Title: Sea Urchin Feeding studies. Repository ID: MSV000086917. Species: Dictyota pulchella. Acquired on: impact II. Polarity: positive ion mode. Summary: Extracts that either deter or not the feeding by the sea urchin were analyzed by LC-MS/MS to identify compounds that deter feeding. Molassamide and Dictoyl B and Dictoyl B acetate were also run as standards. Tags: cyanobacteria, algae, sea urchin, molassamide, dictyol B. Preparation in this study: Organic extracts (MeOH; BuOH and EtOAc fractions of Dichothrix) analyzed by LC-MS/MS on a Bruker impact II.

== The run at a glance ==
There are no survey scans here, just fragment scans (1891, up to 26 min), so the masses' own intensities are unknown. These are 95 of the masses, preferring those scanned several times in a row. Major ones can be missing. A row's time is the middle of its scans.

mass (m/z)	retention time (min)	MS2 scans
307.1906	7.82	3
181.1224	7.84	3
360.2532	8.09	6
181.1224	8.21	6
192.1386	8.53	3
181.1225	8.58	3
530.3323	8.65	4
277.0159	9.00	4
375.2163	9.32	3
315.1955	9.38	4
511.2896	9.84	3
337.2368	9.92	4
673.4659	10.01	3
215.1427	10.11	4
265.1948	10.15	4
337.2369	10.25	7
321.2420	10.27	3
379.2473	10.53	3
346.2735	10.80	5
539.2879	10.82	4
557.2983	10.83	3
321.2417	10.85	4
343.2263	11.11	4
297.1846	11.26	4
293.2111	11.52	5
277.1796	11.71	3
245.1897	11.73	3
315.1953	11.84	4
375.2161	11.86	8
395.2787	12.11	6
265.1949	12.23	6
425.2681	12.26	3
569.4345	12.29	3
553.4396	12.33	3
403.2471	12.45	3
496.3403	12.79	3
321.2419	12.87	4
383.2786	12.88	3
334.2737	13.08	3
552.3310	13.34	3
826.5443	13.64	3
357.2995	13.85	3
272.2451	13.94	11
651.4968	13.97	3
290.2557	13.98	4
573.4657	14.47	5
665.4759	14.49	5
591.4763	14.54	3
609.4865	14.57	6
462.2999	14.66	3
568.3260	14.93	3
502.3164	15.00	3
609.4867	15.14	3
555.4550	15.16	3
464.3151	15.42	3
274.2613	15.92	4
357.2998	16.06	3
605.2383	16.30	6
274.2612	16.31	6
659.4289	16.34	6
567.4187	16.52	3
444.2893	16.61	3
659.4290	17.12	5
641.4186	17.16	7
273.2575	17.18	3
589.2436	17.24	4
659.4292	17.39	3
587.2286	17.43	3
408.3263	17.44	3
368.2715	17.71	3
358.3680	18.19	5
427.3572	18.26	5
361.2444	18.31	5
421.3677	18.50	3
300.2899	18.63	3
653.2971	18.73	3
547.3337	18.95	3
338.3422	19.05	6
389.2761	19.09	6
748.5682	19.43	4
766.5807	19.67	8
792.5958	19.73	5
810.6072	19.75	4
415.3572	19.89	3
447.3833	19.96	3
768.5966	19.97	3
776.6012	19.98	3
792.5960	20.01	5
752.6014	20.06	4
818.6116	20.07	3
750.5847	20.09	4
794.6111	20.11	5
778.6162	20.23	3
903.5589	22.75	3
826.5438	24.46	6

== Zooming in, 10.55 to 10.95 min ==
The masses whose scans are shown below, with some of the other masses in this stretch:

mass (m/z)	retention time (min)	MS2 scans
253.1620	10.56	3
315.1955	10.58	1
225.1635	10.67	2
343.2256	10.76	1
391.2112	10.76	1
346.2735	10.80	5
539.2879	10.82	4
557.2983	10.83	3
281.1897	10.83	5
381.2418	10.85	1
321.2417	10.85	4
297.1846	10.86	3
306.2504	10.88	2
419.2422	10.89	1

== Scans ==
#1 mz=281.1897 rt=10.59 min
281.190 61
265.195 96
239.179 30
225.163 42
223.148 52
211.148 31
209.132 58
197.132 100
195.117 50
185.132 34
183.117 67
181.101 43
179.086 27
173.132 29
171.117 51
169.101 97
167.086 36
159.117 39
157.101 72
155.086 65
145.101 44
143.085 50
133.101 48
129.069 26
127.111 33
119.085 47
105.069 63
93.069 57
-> Ion formula C20H25O+; adduct and structure open. Likely class: Prenol lipids.
Assigned peaks: 93.069 C7H9+; 105.069 C8H9+; 119.085 C9H11+; 127.111 C8H15O+; 129.069 C10H9+; 143.085 C11H11+; 155.086 C12H11+; 167.086 C13H11+; 179.086 C14H11+; 181.101 C14H13+; 195.117 C15H15+ (C5H10O lost); 209.132 C16H17+ (C4H8O lost); 223.148 C17H19+ (C3H6O lost); 225.163 C17H21+ (C3H4O lost); 239.179 C18H23+ (C2H2O lost); 281.190 C20H25O+ precursor

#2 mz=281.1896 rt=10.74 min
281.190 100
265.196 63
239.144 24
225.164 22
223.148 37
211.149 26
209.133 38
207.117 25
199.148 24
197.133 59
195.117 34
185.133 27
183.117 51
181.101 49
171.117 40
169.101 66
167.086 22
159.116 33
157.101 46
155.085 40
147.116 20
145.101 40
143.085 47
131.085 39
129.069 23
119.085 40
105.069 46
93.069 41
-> Ion formula C20H25O+; adduct and structure open. Likely class: Prenol lipids.
Assigned peaks: 93.069 C7H9+; 105.069 C8H9+; 119.085 C9H11+; 129.069 C10H9+; 143.085 C11H11+; 155.085 C12H11+; 167.086 C13H11+; 181.101 C14H13+; 195.117 C15H15+ (C5H10O lost); 199.148 C15H19+ (C5H6O lost); 207.117 C16H15+ (C4H10O lost); 223.148 C17H19+ (C3H6O lost); 225.164 C17H21+ (C3H4O lost); 281.190 C20H25O+ precursor

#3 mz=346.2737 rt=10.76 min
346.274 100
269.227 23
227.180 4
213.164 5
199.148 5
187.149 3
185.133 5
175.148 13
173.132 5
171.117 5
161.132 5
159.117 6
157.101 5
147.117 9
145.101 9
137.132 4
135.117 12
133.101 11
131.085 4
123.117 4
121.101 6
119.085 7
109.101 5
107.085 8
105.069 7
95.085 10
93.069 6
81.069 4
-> Ion formula C22H36NO2+; adduct and structure open.
Assigned peaks: 81.069 C6H9+; 93.069 C7H9+; 95.085 C7H11+; 105.069 C8H9+; 107.085 C8H11+; 109.101 C8H13+; 119.085 C9H11+; 123.117 C9H15+; 137.132 C10H17+; 161.132 C12H17+; 175.148 C13H19+; 199.148 C15H19+; 213.164 C16H21+; 269.227 C20H29+ (C2H7NO2 lost); 346.274 C22H36NO2+ precursor

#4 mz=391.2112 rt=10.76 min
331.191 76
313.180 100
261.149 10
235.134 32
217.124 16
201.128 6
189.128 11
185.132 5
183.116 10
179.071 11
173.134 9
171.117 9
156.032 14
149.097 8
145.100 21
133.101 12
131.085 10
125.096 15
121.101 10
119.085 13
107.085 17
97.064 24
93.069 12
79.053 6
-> Ion formula C22H31O6+; adduct and structure open.
Assigned peaks: 79.053 C6H7+; 93.069 C7H9+; 97.064 C6H9O+; 107.085 C8H11+; 119.085 C9H11+; 125.096 C8H13O+; 201.128 C14H17O+; 313.180 C20H25O3+ (C2H6O3 lost); 331.191 C20H27O4+ (C2H4O2 lost)

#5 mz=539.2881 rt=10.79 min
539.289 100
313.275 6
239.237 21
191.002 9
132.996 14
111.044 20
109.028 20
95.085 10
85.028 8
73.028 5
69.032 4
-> Ion formula C25H47O10S+; adduct and structure open. Another ion of the same compound would help confirm this.
Assigned peaks: 73.028 C3H5O2+; 85.028 C4H5O2+; 95.085 C7H11+; 109.028 C6H5O2+; 111.044 C6H7O2+; 132.996 C4H5O3S+; 539.289 C25H47O10S+ precursor

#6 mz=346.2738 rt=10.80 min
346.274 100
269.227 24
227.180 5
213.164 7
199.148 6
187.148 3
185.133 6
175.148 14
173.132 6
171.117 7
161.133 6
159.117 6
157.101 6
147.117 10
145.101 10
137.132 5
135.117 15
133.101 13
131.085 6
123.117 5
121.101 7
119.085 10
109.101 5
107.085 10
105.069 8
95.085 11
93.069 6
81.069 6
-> Ion formula C22H36NO2+; adduct and structure open.
Assigned peaks: 81.069 C6H9+; 93.069 C7H9+; 95.085 C7H11+; 105.069 C8H9+; 107.085 C8H11+; 109.101 C8H13+; 119.085 C9H11+; 123.117 C9H15+; 137.132 C10H17+; 161.133 C12H17+; 175.148 C13H19+; 187.148 C14H19+; 199.148 C15H19+; 227.180 C17H23+; 346.274 C22H36NO2+ precursor

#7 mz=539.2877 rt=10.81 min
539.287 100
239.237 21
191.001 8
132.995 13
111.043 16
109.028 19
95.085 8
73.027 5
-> Ion formula C25H47O10S+; adduct and structure open. Another ion of the same compound would help confirm this.
Assigned peaks: 73.027 C3H5O2+; 95.085 C7H11+; 109.028 C6H5O2+; 111.043 C6H7O2+; 132.995 C4H5O3S+; 191.001 C6H7O5S+; 239.237 C16H31O+; 539.287 C25H47O10S+ precursor

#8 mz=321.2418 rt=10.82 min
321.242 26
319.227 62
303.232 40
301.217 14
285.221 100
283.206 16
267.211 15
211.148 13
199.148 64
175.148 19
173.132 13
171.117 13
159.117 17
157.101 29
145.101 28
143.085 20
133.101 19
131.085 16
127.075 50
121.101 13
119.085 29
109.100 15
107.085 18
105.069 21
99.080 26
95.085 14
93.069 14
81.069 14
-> Ion formula C20H33O3+; adduct and structure open.
Assigned peaks: 81.069 C6H9+; 93.069 C7H9+; 95.085 C7H11+; 99.080 C6H11O+; 105.069 C8H9+; 107.085 C8H11+; 109.100 C8H13+; 119.085 C9H11+; 127.075 C7H11O2+; 143.085 C11H11+; 175.148 C13H19+; 267.211 C20H27+ (3 H2O lost); 285.221 C20H29O+ (2 H2O lost); 303.232 C20H31O2+ (H2O lost); 321.242 C20H33O3+ precursor

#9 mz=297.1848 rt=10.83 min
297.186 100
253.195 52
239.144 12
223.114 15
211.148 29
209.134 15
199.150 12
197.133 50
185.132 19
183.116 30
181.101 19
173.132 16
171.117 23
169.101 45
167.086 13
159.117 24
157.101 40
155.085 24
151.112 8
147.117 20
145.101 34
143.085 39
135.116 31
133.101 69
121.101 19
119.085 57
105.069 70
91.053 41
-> Ion formula C20H25O2+; adduct and structure open.
Assigned peaks: 91.053 C7H7+; 105.069 C8H9+; 119.085 C9H11+; 143.085 C11H11+; 151.112 C10H15O+; 155.085 C12H11+; 167.086 C13H11+; 181.101 C14H13+; 253.195 C19H25+ (CO2 lost); 297.186 C20H25O2+ precursor

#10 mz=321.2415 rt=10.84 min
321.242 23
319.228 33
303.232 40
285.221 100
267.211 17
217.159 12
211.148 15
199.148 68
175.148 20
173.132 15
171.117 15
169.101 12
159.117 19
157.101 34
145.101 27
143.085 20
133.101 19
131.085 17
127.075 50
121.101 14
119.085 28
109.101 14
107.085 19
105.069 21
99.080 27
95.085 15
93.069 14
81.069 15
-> Ion formula C20H33O3+; adduct and structure open.
Assigned peaks: 81.069 C6H9+; 93.069 C7H9+; 95.085 C7H11+; 99.080 C6H11O+; 105.069 C8H9+; 107.085 C8H11+; 109.101 C8H13+; 119.085 C9H11+; 127.075 C7H11O2+; 143.085 C11H11+; 175.148 C13H19+; 267.211 C20H27+ (3 H2O lost); 285.221 C20H29O+ (2 H2O lost); 303.232 C20H31O2+ (H2O lost); 321.242 C20H33O3+ precursor

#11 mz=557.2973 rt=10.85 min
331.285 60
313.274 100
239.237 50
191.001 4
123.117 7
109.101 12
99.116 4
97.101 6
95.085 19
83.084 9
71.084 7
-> Tentatively the lipid SQMG 16:0 (C25H48O11S, [M+H]+).
Assigned peaks: 95.085 C7H11+; 97.101 C7H13+; 109.101 C8H13+; 123.117 C9H15+; 191.001 C6H7O5S+; 239.237 C16H31O+; 313.274 C19H37O3+; 331.285 C19H39O4+

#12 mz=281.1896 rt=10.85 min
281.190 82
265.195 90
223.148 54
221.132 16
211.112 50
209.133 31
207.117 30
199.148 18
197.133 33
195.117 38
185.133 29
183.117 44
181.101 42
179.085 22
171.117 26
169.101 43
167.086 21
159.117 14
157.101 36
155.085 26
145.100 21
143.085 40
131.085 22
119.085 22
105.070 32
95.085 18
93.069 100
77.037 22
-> Ion formula C20H25O+; adduct and structure open.
Assigned peaks: 93.069 C7H9+; 95.085 C7H11+; 105.070 C8H9+; 119.085 C9H11+; 143.085 C11H11+; 155.085 C12H11+; 167.086 C13H11+; 179.085 C14H11+; 181.101 C14H13+; 199.148 C15H19+ (C5H6O lost); 209.133 C16H17+ (C4H8O lost); 211.112 C15H15O+ (C5H10 lost); 221.132 C17H17+ (C3H8O lost); 223.148 C17H19+ (C3H6O lost); 281.190 C20H25O+ precursor

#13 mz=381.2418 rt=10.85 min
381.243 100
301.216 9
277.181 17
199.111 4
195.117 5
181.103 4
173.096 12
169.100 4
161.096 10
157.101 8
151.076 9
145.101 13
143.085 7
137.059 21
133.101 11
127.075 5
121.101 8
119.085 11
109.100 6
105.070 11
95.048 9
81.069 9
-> Ion formula probably C25H33O3+.
Assigned peaks: 81.069 C6H9+; 105.070 C8H9+; 109.100 C8H13+; 119.085 C9H11+; 127.075 C7H11O2+; 137.059 C8H9O2+; 143.085 C11H11+; 151.076 C9H11O2+; 161.096 C11H13O+; 173.096 C12H13O+; 195.117 C15H15+; 199.111 C14H15O+; 301.216 C20H29O2+ (C5H4O lost); 381.243 C25H33O3+ precursor

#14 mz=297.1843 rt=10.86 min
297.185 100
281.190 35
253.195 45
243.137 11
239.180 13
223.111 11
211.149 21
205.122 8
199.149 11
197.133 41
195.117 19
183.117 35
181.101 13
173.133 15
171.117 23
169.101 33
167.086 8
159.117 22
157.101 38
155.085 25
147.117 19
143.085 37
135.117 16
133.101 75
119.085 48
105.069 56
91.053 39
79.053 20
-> Ion formula C20H25O2+; adduct and structure open.
Assigned peaks: 91.053 C7H7+; 105.069 C8H9+; 119.085 C9H11+; 143.085 C11H11+; 155.085 C12H11+; 181.101 C14H13+; 195.117 C15H15+; 205.122 C13H17O2+ (C7H8 lost); 223.111 C16H15O+ (C4H10O lost); 239.180 C18H23+ (C2H2O2 lost); 243.137 C16H19O2+ (C4H6 lost); 253.195 C19H25+ (CO2 lost); 297.185 C20H25O2+ precursor

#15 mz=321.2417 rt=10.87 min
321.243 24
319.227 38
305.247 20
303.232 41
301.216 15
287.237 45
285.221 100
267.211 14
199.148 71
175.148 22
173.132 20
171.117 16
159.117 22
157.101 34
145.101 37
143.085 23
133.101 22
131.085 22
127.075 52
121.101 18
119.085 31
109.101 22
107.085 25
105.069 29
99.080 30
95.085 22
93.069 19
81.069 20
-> Ion formula C20H33O3+; adduct and structure open.
Assigned peaks: 81.069 C6H9+; 93.069 C7H9+; 95.085 C7H11+; 99.080 C6H11O+; 105.069 C8H9+; 107.085 C8H11+; 109.101 C8H13+; 119.085 C9H11+; 127.075 C7H11O2+; 143.085 C11H11+; 175.148 C13H19+; 267.211 C20H27+ (3 H2O lost); 285.221 C20H29O+ (2 H2O lost); 303.232 C20H31O2+ (H2O lost); 321.243 C20H33O3+ precursor

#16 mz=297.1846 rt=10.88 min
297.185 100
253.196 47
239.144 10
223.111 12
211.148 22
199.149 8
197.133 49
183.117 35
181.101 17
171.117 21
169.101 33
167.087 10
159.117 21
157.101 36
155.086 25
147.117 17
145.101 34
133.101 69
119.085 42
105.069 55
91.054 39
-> Ion formula C20H25O2+; adduct and structure open.
Assigned peaks: 91.054 C7H7+; 105.069 C8H9+; 119.085 C9H11+; 155.086 C12H11+; 181.101 C14H13+; 223.111 C16H15O+ (C4H10O lost); 297.185 C20H25O2+ precursor

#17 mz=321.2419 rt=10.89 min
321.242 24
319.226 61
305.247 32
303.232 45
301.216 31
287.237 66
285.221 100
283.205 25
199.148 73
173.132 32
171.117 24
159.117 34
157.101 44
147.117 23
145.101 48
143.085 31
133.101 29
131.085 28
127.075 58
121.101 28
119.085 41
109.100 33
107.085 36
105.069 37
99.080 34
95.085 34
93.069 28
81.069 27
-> Ion formula C20H33O3+; adduct and structure open.
Assigned peaks: 81.069 C6H9+; 93.069 C7H9+; 95.085 C7H11+; 99.080 C6H11O+; 105.069 C8H9+; 107.085 C8H11+; 109.100 C8H13+; 119.085 C9H11+; 127.075 C7H11O2+; 143.085 C11H11+; 285.221 C20H29O+ (2 H2O lost); 303.232 C20H31O2+ (H2O lost); 321.242 C20H33O3+ precursor

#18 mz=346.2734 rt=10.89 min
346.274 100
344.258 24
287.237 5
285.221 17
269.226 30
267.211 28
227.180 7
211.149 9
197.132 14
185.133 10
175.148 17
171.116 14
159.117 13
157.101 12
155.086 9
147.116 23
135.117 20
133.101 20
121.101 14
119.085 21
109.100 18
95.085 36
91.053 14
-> Ion formula C22H36NO2+; adduct and structure open.
Assigned peaks: 91.053 C7H7+; 95.085 C7H11+; 109.100 C8H13+; 119.085 C9H11+; 155.086 C12H11+; 175.148 C13H19+; 267.211 C20H27+; 269.226 C20H29+ (C2H7NO2 lost); 285.221 C20H29O+ (C2H7NO lost); 287.237 C20H31O+ (C2H5NO lost); 346.274 C22H36NO2+ precursor

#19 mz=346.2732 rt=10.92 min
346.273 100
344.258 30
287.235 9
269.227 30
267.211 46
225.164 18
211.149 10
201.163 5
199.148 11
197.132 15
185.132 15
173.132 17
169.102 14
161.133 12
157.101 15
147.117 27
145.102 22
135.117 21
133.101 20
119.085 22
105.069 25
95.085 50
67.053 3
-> Ion formula C22H36NO2+; adduct and structure open. Likely class: Steroids and steroid derivatives.
Assigned peaks: 95.085 C7H11+; 105.069 C8H9+; 119.085 C9H11+; 161.133 C12H17+; 199.148 C15H19+; 201.163 C15H21+; 267.211 C20H27+; 269.227 C20H29+ (C2H7NO2 lost); 287.235 C20H31O+ (C2H5NO lost); 346.273 C22H36NO2+ precursor

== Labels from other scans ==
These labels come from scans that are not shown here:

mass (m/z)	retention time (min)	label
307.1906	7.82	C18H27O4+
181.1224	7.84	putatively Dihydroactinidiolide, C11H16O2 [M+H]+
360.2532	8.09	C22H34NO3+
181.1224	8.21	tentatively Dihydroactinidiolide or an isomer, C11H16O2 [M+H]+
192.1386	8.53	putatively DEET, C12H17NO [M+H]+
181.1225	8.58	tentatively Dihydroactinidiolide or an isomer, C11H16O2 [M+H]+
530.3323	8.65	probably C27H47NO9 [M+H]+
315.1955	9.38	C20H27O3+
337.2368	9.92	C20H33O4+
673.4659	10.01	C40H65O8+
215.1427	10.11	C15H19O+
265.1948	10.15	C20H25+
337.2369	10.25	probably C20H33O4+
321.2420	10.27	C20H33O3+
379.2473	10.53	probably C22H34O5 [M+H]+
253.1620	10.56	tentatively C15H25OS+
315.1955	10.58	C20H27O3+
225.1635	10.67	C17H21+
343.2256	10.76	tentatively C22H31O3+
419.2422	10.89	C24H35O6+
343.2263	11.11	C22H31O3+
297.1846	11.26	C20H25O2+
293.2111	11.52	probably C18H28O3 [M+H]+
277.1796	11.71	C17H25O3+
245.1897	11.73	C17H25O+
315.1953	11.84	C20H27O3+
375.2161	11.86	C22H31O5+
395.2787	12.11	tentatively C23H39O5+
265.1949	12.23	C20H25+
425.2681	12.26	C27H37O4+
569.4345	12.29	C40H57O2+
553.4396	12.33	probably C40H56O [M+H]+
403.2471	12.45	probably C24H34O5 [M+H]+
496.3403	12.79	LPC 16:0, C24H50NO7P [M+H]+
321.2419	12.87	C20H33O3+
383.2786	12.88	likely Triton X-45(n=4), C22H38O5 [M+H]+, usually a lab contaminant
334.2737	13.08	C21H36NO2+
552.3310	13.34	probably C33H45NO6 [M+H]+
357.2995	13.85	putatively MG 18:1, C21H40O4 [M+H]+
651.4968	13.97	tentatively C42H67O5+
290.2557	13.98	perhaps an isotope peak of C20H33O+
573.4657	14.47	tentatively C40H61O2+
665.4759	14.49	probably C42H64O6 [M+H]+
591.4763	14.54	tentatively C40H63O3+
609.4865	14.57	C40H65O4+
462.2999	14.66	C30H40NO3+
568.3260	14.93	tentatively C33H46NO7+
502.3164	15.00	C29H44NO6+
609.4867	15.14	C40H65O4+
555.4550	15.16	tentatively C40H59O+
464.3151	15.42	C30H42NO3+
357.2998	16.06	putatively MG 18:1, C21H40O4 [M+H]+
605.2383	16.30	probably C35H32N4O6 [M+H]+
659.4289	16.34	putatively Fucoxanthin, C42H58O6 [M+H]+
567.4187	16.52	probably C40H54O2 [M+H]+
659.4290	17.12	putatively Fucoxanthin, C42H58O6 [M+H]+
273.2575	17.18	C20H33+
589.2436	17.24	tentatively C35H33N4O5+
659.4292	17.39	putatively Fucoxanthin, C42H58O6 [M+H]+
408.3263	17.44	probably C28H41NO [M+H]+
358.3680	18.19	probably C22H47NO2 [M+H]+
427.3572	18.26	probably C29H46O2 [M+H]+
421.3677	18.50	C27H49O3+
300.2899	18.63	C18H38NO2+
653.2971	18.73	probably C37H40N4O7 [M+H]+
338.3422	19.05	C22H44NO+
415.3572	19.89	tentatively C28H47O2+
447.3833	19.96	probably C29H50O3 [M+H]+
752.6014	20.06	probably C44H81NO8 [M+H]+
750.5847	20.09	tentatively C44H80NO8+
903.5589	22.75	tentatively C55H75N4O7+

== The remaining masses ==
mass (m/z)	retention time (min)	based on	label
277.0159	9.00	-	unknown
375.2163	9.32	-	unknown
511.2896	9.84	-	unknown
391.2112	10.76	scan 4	C22H31O6+
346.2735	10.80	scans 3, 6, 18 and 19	C22H36NO2+
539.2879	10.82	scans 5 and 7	probably C25H47O10S+
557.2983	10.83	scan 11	tentatively SQMG 16:0, C25H48O11S [M+H]+
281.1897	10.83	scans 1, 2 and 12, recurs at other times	C20H25O+ (perhaps background, or a peak's tail)
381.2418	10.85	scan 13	tentatively C25H33O3+
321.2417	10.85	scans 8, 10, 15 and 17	C20H33O3+
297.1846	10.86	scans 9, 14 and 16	C20H25O2+
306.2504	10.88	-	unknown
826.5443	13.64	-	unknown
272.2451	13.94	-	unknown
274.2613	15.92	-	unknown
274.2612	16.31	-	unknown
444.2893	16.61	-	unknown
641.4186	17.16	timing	probably [M+H-H2O]+ of the molecule that gives 659.4290 (putatively Fucoxanthin)
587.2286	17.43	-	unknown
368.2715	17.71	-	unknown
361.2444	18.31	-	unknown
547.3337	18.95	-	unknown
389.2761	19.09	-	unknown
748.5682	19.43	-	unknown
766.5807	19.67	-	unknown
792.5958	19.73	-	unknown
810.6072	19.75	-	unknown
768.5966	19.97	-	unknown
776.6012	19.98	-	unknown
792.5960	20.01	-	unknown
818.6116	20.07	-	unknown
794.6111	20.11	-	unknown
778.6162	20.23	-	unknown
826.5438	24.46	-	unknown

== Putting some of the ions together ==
- At 17.12 min, 2 masses probably come from one molecule, putatively Fucoxanthin (C42H58O6): 659.4290 [M+H]+ and 641.4186 [M+H-H2O]+.